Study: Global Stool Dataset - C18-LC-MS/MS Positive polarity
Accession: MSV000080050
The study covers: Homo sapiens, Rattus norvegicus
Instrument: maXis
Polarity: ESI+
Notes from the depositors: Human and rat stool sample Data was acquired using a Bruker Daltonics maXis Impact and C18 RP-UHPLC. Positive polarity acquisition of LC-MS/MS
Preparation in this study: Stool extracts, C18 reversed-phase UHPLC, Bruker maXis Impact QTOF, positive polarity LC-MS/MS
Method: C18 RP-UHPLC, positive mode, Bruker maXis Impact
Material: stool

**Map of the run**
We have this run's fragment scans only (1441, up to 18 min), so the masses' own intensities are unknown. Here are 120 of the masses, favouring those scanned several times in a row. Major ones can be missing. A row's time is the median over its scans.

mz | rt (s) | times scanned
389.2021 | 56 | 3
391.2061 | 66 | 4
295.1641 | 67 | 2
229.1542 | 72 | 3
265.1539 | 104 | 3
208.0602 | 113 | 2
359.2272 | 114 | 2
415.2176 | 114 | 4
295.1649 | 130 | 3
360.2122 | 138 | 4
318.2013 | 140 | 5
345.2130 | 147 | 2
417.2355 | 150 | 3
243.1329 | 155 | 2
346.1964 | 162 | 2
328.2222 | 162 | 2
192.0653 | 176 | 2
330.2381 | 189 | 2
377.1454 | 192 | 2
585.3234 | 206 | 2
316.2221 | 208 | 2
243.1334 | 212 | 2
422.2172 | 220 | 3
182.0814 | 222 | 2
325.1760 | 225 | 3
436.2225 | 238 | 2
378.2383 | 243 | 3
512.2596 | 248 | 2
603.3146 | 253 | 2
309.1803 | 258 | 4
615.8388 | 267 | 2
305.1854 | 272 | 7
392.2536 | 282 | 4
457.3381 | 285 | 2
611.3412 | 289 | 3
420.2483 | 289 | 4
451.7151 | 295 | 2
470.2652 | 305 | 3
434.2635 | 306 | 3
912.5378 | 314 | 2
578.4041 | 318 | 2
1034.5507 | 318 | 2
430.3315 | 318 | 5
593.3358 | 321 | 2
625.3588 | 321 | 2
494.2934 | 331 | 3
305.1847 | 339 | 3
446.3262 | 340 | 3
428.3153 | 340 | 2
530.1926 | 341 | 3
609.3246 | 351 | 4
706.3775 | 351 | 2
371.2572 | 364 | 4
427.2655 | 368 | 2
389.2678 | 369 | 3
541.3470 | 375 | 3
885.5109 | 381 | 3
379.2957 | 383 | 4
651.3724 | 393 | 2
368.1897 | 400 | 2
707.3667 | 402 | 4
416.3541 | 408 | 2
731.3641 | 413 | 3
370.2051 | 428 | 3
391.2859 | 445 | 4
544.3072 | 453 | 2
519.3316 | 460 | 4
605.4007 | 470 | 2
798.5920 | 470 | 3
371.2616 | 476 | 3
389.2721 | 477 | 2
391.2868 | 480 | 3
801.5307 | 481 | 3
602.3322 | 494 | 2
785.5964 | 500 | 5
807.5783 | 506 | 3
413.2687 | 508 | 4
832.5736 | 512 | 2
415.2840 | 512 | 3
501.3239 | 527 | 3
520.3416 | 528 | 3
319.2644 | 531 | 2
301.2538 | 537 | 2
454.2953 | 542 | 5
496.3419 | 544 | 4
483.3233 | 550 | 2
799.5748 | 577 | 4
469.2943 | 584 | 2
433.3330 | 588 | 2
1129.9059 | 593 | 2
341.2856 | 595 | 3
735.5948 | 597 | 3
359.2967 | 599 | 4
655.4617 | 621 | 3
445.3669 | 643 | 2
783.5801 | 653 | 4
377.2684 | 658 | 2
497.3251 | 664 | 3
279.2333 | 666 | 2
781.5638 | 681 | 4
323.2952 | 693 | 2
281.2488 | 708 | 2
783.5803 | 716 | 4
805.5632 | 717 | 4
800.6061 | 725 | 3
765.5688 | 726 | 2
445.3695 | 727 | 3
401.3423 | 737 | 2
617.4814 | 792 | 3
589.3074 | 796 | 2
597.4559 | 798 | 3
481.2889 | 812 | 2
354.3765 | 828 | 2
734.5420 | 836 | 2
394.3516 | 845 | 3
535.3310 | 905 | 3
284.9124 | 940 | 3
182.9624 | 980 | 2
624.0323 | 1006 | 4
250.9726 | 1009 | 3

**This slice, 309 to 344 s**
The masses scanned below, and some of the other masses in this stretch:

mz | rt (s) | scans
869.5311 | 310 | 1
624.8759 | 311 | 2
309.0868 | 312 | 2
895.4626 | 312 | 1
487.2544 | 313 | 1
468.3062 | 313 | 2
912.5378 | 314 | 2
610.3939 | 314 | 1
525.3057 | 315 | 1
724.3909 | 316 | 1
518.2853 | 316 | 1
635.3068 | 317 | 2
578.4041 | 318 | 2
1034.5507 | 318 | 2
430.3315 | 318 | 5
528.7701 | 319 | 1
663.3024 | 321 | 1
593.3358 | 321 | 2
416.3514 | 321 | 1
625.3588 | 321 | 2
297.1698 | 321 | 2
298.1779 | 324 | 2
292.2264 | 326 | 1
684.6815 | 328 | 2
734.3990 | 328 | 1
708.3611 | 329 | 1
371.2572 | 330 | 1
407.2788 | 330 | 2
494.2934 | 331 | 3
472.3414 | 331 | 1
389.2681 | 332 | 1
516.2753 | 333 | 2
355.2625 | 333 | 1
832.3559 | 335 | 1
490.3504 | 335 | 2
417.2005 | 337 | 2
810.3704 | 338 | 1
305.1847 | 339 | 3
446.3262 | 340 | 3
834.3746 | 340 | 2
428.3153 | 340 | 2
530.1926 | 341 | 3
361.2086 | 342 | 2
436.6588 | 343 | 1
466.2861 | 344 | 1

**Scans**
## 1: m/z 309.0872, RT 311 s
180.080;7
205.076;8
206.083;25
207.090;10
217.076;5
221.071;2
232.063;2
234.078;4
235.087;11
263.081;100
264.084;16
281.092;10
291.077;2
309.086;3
Likely Flazin, O=C(O)c1cc2c([nH]c3ccccc32)c(-c2ccc(CO)o2)n1 (C17H12N2O4, [M+H]+). Class: Harmala alkaloids.
Annotated peaks: 309.086 C17H13N2O4+ (precursor) | 281.092 C16H13N2O3+ (CO lost) | 263.081 C16H11N2O2+ (CH2O2 lost) | 235.087 C15H11N2O+ (C2H2O3 lost) | 217.076 C15H9N2+ (C2H4O4 lost) | 205.076 C14H9N2+ | 180.080 C13H10N+
Chance of each structure for C17H12N2O4 [M+H]+: Flazin, O=C(O)c1cc2c([nH]c3ccccc32)c(-c2ccc(CO)o2)n1 (0.81) | none of these (0.19)

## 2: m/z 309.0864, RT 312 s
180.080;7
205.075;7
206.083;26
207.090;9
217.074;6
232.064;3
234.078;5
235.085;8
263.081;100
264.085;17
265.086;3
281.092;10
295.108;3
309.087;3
Likely Flazin, O=C(O)c1cc2c([nH]c3ccccc32)c(-c2ccc(CO)o2)n1 (C17H12N2O4, [M+H]+). Class: Harmala alkaloids.
Annotated peaks: 309.087 C17H13N2O4+ (precursor) | 281.092 C16H13N2O3+ (CO lost) | 263.081 C16H11N2O2+ (CH2O2 lost) | 205.075 C14H9N2+ | 180.080 C13H10N+
Chance of each structure for C17H12N2O4 [M+H]+: Flazin, O=C(O)c1cc2c([nH]c3ccccc32)c(-c2ccc(CO)o2)n1 (0.81) | none of these (0.19)

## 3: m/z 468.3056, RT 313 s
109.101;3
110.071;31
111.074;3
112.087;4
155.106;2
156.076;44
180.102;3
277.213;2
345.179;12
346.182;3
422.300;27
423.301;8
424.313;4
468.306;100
Ion C24H42N3O6+, likely [M+H]+ of C24H41N3O6; structure open.
Annotated peaks: 468.306 C24H42N3O6+ (precursor) | 424.313 C23H42N3O4+ (CO2 lost) | 422.300 C23H40N3O4+ (CH2O2 lost) | 277.213 C13H29N2O4+ | 180.102 C10H14NO2+ | 156.076 C6H10N3O2+ | 155.106 C9H15O2+ | 112.087 C5H10N3+ | 110.071 C5H8N3+ | 109.101 C8H13+

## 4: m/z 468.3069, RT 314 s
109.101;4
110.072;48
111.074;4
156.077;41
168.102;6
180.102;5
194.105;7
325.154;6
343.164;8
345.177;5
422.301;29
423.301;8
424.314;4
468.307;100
Ion C24H42N3O6+, likely [M+H]+ of C24H41N3O6; structure open.
Annotated peaks: 468.307 C24H42N3O6+ (precursor) | 424.314 C23H42N3O4+ (CO2 lost) | 422.301 C23H40N3O4+ (CH2O2 lost) | 180.102 C10H14NO2+ | 168.102 C9H14NO2+ | 156.077 C6H10N3O2+ | 110.072 C5H8N3+ | 109.101 C8H13+

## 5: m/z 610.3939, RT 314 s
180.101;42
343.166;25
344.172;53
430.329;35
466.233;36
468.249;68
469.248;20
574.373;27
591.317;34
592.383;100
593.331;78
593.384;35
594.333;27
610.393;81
Ion C33H56NO9+, likely [M+H]+ of C33H55NO9; structure open. A better scan would help confirm this.
Annotated peaks: 610.393 C33H56NO9+ (precursor) | 592.383 C33H54NO8+ (H2O lost) | 574.373 C33H52NO7+ (2 H2O lost) | 469.248 C24H37O9+ | 344.172 C16H26NO7+ | 180.101 C10H14NO2+

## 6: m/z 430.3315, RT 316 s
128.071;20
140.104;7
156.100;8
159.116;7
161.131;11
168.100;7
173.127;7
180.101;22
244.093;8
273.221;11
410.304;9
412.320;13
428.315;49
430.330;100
Ion formula probably C27H44NO3+.

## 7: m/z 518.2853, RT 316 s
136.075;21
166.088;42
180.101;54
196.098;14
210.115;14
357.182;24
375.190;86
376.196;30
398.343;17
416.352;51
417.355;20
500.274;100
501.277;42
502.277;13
Tentatively the lipid PC 15:0 (C23H46NO8P, [M+Na]+). Another ion of the same compound would help confirm this.
Annotated peaks: 500.274 C23H44NNaO7P+ (H2O lost) | 357.182 C16H31NaO5P+ | 196.098 C10H14NO3+ | 166.088 C9H12NO2+

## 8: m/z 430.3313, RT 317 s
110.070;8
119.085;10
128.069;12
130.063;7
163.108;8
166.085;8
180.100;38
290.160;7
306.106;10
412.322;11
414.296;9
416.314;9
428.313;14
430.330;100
Ion formula C27H44NO3+; adduct and structure open. A better scan would help confirm this.

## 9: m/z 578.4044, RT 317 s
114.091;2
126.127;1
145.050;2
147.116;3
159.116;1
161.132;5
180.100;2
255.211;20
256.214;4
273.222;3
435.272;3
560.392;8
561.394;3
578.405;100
Tentatively CC1CCC2(NC1)OC1CC3C4CCC5CC(OC6OC(CO)C(O)C(O)C6O)CCC5(C)C4CCC3(C)C1C2C or a related isomer (C33H55NO7, [M+H]+). Class: Steroids and steroid derivatives.
Annotated peaks: 578.405 C33H56NO7+ (precursor) | 560.392 C33H54NO6+ (H2O lost) | 435.272 C25H39O6+ | 273.222 C19H29O+ | 255.211 C19H27+ | 161.132 C12H17+ | 159.116 C12H15+ | 147.116 C11H15+ | 145.050 C6H9O4+ | 126.127 C8H16N+ | 114.091 C6H12NO+

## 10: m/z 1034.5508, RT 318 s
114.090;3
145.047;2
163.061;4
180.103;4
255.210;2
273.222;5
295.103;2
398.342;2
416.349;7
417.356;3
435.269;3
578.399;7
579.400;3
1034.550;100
Tentatively Tomatine, CC1CCC2(NC1)OC1CC3C4CCC5CC(OC6OC(CO)C(OC7OC(CO)C(O)C(OC8OCC(O)C(O)C8O)C7OC7OC(CO)C(O)C(O)C7O)C(O)C6O)CCC5(C)C4CCC3(C)C1C2C or a related isomer (C50H83NO21, [M+H]+). Class: Steroids and steroid derivatives.
Annotated peaks: 1034.550 C50H84NO21+ (precursor) | 435.269 C32H35O+ | 398.342 C27H44NO+ | 295.103 C11H19O9+ | 273.222 C19H29O+ | 255.210 C19H27+ | 180.103 C10H14NO2+ | 163.061 C6H11O5+ | 114.090 C6H12NO+

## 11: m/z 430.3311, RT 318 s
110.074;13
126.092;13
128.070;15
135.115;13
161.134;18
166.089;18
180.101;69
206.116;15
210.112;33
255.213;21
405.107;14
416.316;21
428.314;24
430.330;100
Ion formula probably C27H44NO3+. A better scan would help confirm this.
Annotated peaks: 430.330 C27H44NO3+ (precursor) | 416.316 C26H42NO3+ (CH2 lost) | 255.213 C19H27+ | 210.112 C11H16NO3+ | 206.116 C12H16NO2+ | 180.101 C10H14NO2+ | 161.134 C12H17+ | 128.070 C6H10NO2+ | 126.092 C7H12NO+

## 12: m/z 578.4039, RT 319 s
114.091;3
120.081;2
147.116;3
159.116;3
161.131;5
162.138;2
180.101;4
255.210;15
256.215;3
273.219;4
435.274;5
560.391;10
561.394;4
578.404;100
Tentatively CC1CCC2(NC1)OC1CC3C4CCC5CC(OC6OC(CO)C(O)C(O)C6O)CCC5(C)C4CCC3(C)C1C2C or a related isomer (C33H55NO7, [M+H]+). Class: Steroids and steroid derivatives.
Annotated peaks: 578.404 C33H56NO7+ (precursor) | 560.391 C33H54NO6+ (H2O lost) | 435.274 C25H39O6+ | 273.219 C19H29O+ | 255.210 C19H27+ | 180.101 C10H14NO2+ | 161.131 C12H17+ | 159.116 C12H15+ | 147.116 C11H15+ | 120.081 C8H10N+ | 114.091 C6H12NO+

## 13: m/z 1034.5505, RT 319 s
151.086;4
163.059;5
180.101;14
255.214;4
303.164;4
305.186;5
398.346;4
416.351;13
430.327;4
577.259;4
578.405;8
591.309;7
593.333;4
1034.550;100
Likely Tomatine, CC1CCC2(NC1)OC1CC3C4CCC5CC(OC6OC(CO)C(OC7OC(CO)C(O)C(OC8OCC(O)C(O)C8O)C7OC7OC(CO)C(O)C(O)C7O)C(O)C6O)CCC5(C)C4CCC3(C)C1C2C or a close isomer (C50H83NO21, [M+H]+).
Annotated peaks: 1034.550 C50H84NO21+ (precursor) | 578.405 C33H56NO7+ | 416.351 C27H46NO2+ | 398.346 C27H44NO+ | 255.214 C19H27+ | 180.101 C10H14NO2+ | 163.059 C6H11O5+

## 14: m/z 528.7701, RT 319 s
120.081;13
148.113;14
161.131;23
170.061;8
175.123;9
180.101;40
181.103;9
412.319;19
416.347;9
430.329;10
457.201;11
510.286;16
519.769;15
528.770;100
Small ions: 148.113 C10H14N+. No confident formula. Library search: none.

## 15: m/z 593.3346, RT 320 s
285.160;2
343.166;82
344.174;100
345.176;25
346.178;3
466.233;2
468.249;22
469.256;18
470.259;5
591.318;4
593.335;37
Ion C33H45N4O6+, likely [M+H]+ of C33H44N4O6; structure open. Class: Tetrapyrroles and derivatives.
Annotated peaks: 593.335 C33H45N4O6+ (precursor) | 469.256 C28H37O6+
Chance of each structure for C33H44N4O6 [M+H]+: CCC1=C(C)C(=O)NC1CC1=NC(=Cc2[nH]c(CC3NC(=O)C(CC)C3C)c(C)c2CCC(=O)O)C(CCC(=O)O)=C1C (in silico) (0.12) | CCC=C(C)C(Cc1[nH]c(C=C2N=C(CC3NC(=O)C(C)=C3CC)C(C)=C2CCC(=O)O)c(CCC(=O)O)c1C)NC=O (0.04) | none of these (0.84)

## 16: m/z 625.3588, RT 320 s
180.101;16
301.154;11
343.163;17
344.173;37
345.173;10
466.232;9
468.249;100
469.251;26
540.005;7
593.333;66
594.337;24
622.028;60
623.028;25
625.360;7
Ion C34H49N4O7+, likely [M+H]+ of C34H48N4O7; structure open. Class: Tetrapyrroles and derivatives.
Annotated peaks: 625.360 C34H49N4O7+ (precursor) | 593.333 C33H45N4O6+ (CH4O lost) | 468.249 C26H34N3O5+ | 466.232 C26H32N3O5+ | 180.101 C10H14NO2+

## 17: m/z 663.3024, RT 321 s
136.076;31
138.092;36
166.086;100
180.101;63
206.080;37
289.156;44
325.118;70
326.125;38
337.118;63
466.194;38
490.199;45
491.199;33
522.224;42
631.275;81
Ion C35H43N4O9+, likely [M+H]+ of C35H42N4O9; structure open. A better scan would help confirm this.
Annotated peaks: 631.275 C34H39N4O8+ (CH4O lost) | 326.125 C15H20NO7+ | 289.156 C16H21N2O3+ | 180.101 C10H14NO2+ | 166.086 C9H12NO2+ | 138.092 C8H12NO+ | 136.076 C8H10NO+
Chance of each structure for C35H42N4O9 [M+H]+: COC(=O)C1C(=O)c2c([nH]c(Cc3[nH]c(C=O)c(C)c3CCO)c2C)C1c1[nH]c(CC2NC(=O)C(CCO)=C2C)c(C)c1CCC(=O)O (in silico) (0.16) | none of these (0.84)

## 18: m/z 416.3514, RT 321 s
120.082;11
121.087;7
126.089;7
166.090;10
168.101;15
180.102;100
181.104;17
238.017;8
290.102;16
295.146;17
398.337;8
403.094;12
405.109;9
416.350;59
Ion formula C27H46NO2+; adduct and structure open. May be an in-source fragment.
Annotated peaks: 416.350 C27H46NO2+ (precursor) | 180.102 C10H14NO2+ | 168.101 C9H14NO2+ | 120.082 C8H10N+

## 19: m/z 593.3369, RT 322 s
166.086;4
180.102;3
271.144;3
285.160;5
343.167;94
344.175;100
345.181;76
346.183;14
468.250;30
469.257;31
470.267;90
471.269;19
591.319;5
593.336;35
Ion C33H45N4O6+, likely [M+H]+ of C33H44N4O6; structure open. Class: Tetrapyrroles and derivatives.
Annotated peaks: 593.336 C33H45N4O6+ (precursor) | 469.257 C28H37O6+ | 344.175 C22H22N3O+ | 285.160 C17H21N2O2+ | 166.086 C9H12NO2+

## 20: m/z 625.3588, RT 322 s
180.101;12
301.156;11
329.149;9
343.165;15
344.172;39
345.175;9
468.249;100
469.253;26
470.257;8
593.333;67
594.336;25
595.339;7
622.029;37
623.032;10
Ion C34H49N4O7+, likely [M+H]+ of C34H48N4O7; structure open. Class: Tetrapyrroles and derivatives.
Annotated peaks: 593.333 C33H45N4O6+ (CH4O lost) | 344.172 C16H26NO7+ | 301.156 C17H21N2O3+

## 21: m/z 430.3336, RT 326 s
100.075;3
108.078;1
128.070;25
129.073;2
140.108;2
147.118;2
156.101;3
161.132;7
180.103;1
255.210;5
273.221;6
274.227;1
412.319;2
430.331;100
Ion formula C27H44NO3+; adduct and structure open. Class: Steroids and steroid derivatives.
Annotated peaks: 430.331 C27H44NO3+ (precursor) | 412.319 C27H42NO2+ (H2O lost) | 273.221 C19H29O+ | 255.210 C19H27+ | 180.103 C10H14NO2+ | 161.132 C12H17+ | 156.101 C8H14NO2+ | 147.118 C11H15+ | 140.108 C8H14NO+ | 128.070 C6H10NO2+ | 100.075 C5H10NO+

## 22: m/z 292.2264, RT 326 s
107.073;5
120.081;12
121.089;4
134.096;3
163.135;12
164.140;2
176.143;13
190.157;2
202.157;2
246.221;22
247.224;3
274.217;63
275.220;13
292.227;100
Ion C18H30NO2+, likely [M+H]+ of C18H29NO2; structure open.
Annotated peaks: 292.227 C18H30NO2+ (precursor) | 274.217 C18H28NO+ (H2O lost) | 246.221 C17H28N+ (CH2O2 lost) | 176.143 C12H18N+ | 134.096 C9H12N+ | 120.081 C8H10N+

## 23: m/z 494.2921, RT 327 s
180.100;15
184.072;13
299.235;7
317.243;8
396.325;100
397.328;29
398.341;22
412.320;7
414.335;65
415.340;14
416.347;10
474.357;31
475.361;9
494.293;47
Ion C27H44NO5S+, likely [M+H]+ of C27H43NO5S; structure open. A better scan would help confirm this.
Annotated peaks: 494.293 C27H44NO5S+ (precursor) | 414.335 C27H44NO2+ (SO3 lost) | 412.320 C27H42NO2+ (H2O3S lost) | 398.341 C27H44NO+ (O4S lost) | 396.325 C27H42NO+ (H2O4S lost) | 299.235 C21H31O+

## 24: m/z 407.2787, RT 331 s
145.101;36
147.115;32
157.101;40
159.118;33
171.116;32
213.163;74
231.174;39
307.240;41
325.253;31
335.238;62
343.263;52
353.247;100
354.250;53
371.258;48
3-alpha-7-beta-12-keto, C24H38O5, [M+H]+, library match (level 2). SMILES CC(CCC(=O)O)C1CCC2C3C(O)CC4CC(O)CCC4(C)C3CC(=O)C12C. Class: Lipids and lipid-like molecules / Steroids and steroid derivatives.
Annotated peaks: 371.258 C24H35O3+ (2 H2O lost) | 353.247 C24H33O2+ (3 H2O lost) | 343.263 C23H35O2+ (CH2O2 + H2O lost) | 335.238 C24H31O+ | 325.253 C23H33O+ | 307.240 C23H31+ | 231.174 C16H23O+ | 213.163 C16H21+ | 171.116 C13H15+ | 159.118 C12H15+ | 157.101 C12H13+ | 145.101 C11H13+

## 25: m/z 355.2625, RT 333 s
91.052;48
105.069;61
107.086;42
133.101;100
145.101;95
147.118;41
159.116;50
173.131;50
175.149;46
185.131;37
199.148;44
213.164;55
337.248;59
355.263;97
Ion formula probably C24H35O2+.
Annotated peaks: 355.263 C24H35O2+ (precursor) | 213.164 C16H21+ | 199.148 C15H19+ | 185.131 C14H17+ | 175.149 C13H19+ | 159.116 C12H15+ | 147.118 C11H15+ | 145.101 C11H13+ | 133.101 C10H13+ | 107.086 C8H11+ | 105.069 C8H9+

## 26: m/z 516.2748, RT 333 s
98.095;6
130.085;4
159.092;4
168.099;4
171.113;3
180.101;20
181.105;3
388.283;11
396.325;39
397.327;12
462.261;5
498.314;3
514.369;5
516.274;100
Comes out with scan 23, and together they fit one molecule, C27H43NO5S, as [M+H]+ there and [M+Na]+ here. The ion is then C27H43NNaO5S+.
Annotated peaks: 516.274 C27H43NNaO5S+ (precursor) | 396.325 C25H43NNaO+ | 168.099 C7H15NNaO2+ | 130.085 C6H12NO2+ | 98.095 C6H12N+

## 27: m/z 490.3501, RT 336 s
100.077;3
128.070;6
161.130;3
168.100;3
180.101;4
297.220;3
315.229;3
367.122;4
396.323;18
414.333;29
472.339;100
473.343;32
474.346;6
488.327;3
Ion formula probably C29H48NO5+. A better scan would help confirm this.
Annotated peaks: 472.339 C29H46NO4+ (H2O lost) | 128.070 C6H10NO2+

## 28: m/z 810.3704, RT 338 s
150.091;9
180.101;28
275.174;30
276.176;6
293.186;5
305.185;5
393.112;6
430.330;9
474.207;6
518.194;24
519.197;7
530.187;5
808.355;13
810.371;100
No confident formula. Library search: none.

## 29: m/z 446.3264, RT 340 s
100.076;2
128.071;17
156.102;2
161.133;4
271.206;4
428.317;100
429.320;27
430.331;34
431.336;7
Ion formula C27H44NO4+; adduct and structure open. Class: Steroids and steroid derivatives.
Annotated peaks: 428.317 C27H42NO3+ (H2O lost) | 271.206 C19H27O+ | 128.071 C6H10NO2+

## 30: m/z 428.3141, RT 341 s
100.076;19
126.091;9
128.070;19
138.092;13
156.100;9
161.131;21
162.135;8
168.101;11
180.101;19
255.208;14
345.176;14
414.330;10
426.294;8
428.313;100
Ranked ion formulas (unconfirmed): C22H42N3O5+, score 0.15. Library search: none.

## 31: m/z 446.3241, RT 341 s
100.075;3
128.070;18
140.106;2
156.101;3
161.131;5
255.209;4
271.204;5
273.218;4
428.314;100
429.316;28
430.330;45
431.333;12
Ion formula C27H44NO4+; adduct and structure open. Class: Steroids and steroid derivatives.
Annotated peaks: 428.314 C27H42NO3+ (H2O lost) | 271.204 C19H27O+ | 128.070 C6H10NO2+

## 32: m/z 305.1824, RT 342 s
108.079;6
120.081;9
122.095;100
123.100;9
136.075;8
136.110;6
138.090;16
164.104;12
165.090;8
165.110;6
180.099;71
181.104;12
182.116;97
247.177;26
No confident formula. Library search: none.

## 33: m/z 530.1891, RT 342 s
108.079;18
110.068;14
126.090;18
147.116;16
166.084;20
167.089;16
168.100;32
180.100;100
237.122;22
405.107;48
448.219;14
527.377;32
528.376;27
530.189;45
No confident formula. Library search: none.

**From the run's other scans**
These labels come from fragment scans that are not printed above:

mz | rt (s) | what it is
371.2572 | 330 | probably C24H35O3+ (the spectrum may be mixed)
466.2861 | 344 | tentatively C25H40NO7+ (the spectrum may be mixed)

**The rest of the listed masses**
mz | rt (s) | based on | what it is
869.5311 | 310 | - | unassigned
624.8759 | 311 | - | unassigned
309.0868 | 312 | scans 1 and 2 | likely Flazin, C17H12N2O4 [M+H]+
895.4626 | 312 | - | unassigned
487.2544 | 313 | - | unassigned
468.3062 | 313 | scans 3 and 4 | probably C24H41N3O6 [M+H]+
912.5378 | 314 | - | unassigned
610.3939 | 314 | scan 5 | probably C33H55NO9 [M+H]+
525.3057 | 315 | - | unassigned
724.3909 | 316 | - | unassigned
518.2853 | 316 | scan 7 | tentatively PC 15:0, C23H46NO8P [M+Na]+
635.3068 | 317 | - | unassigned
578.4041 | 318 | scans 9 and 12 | tentatively CC1CCC2(NC1)OC1CC3C4CCC5CC(OC6OC(CO)C(O)C(O)C6O)CCC5(C)C4CCC3(C)C1C2C or an isomer, C33H55NO7 [M+H]+
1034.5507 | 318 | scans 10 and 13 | likely Tomatine or an isomer, C50H83NO21 [M+H]+
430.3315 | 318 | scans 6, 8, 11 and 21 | tentatively C27H44NO3+
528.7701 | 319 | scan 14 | unassigned
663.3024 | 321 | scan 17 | probably C35H42N4O9 [M+H]+
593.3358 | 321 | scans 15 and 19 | probably C33H44N4O6 [M+H]+
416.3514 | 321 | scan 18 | probably C27H46NO2+
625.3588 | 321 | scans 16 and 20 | probably C34H48N4O7 [M+H]+
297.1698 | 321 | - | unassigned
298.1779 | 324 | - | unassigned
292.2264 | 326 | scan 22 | probably C18H29NO2 [M+H]+
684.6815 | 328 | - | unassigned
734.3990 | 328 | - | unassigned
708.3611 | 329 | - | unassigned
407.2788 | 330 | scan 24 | putatively 3-alpha-7-beta-12-keto, C24H38O5 [M+H]+
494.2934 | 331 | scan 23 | probably C27H43NO5S [M+H]+
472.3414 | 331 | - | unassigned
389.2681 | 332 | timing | probably [M+H-H2O]+ of the molecule that gives 407.2788 (putatively 3-alpha-7-beta-12-keto)
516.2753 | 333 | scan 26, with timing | probably [M+Na]+ of the molecule that gives 494.2934 (C27H43NO5S)
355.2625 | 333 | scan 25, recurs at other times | tentatively C24H35O2+ (perhaps background, or a peak's tail)
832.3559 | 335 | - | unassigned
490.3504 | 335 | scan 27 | tentatively C29H48NO5+
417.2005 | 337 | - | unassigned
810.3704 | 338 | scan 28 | unassigned
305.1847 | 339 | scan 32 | unassigned
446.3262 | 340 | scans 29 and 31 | C27H44NO4+
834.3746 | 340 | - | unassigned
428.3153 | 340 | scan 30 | unassigned
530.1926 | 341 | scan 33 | unassigned
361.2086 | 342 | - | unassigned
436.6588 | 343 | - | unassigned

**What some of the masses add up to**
- At 330 s, 2 masses probably come from one molecule, putatively 3-alpha-7-beta-12-keto (C24H38O5): 407.2788 [M+H]+ and 389.2681 [M+H-H2O]+.
- At 331 s, 2 masses probably come from one molecule, C27H43NO5S: 494.2934 [M+H]+ and 516.2753 [M+Na]+.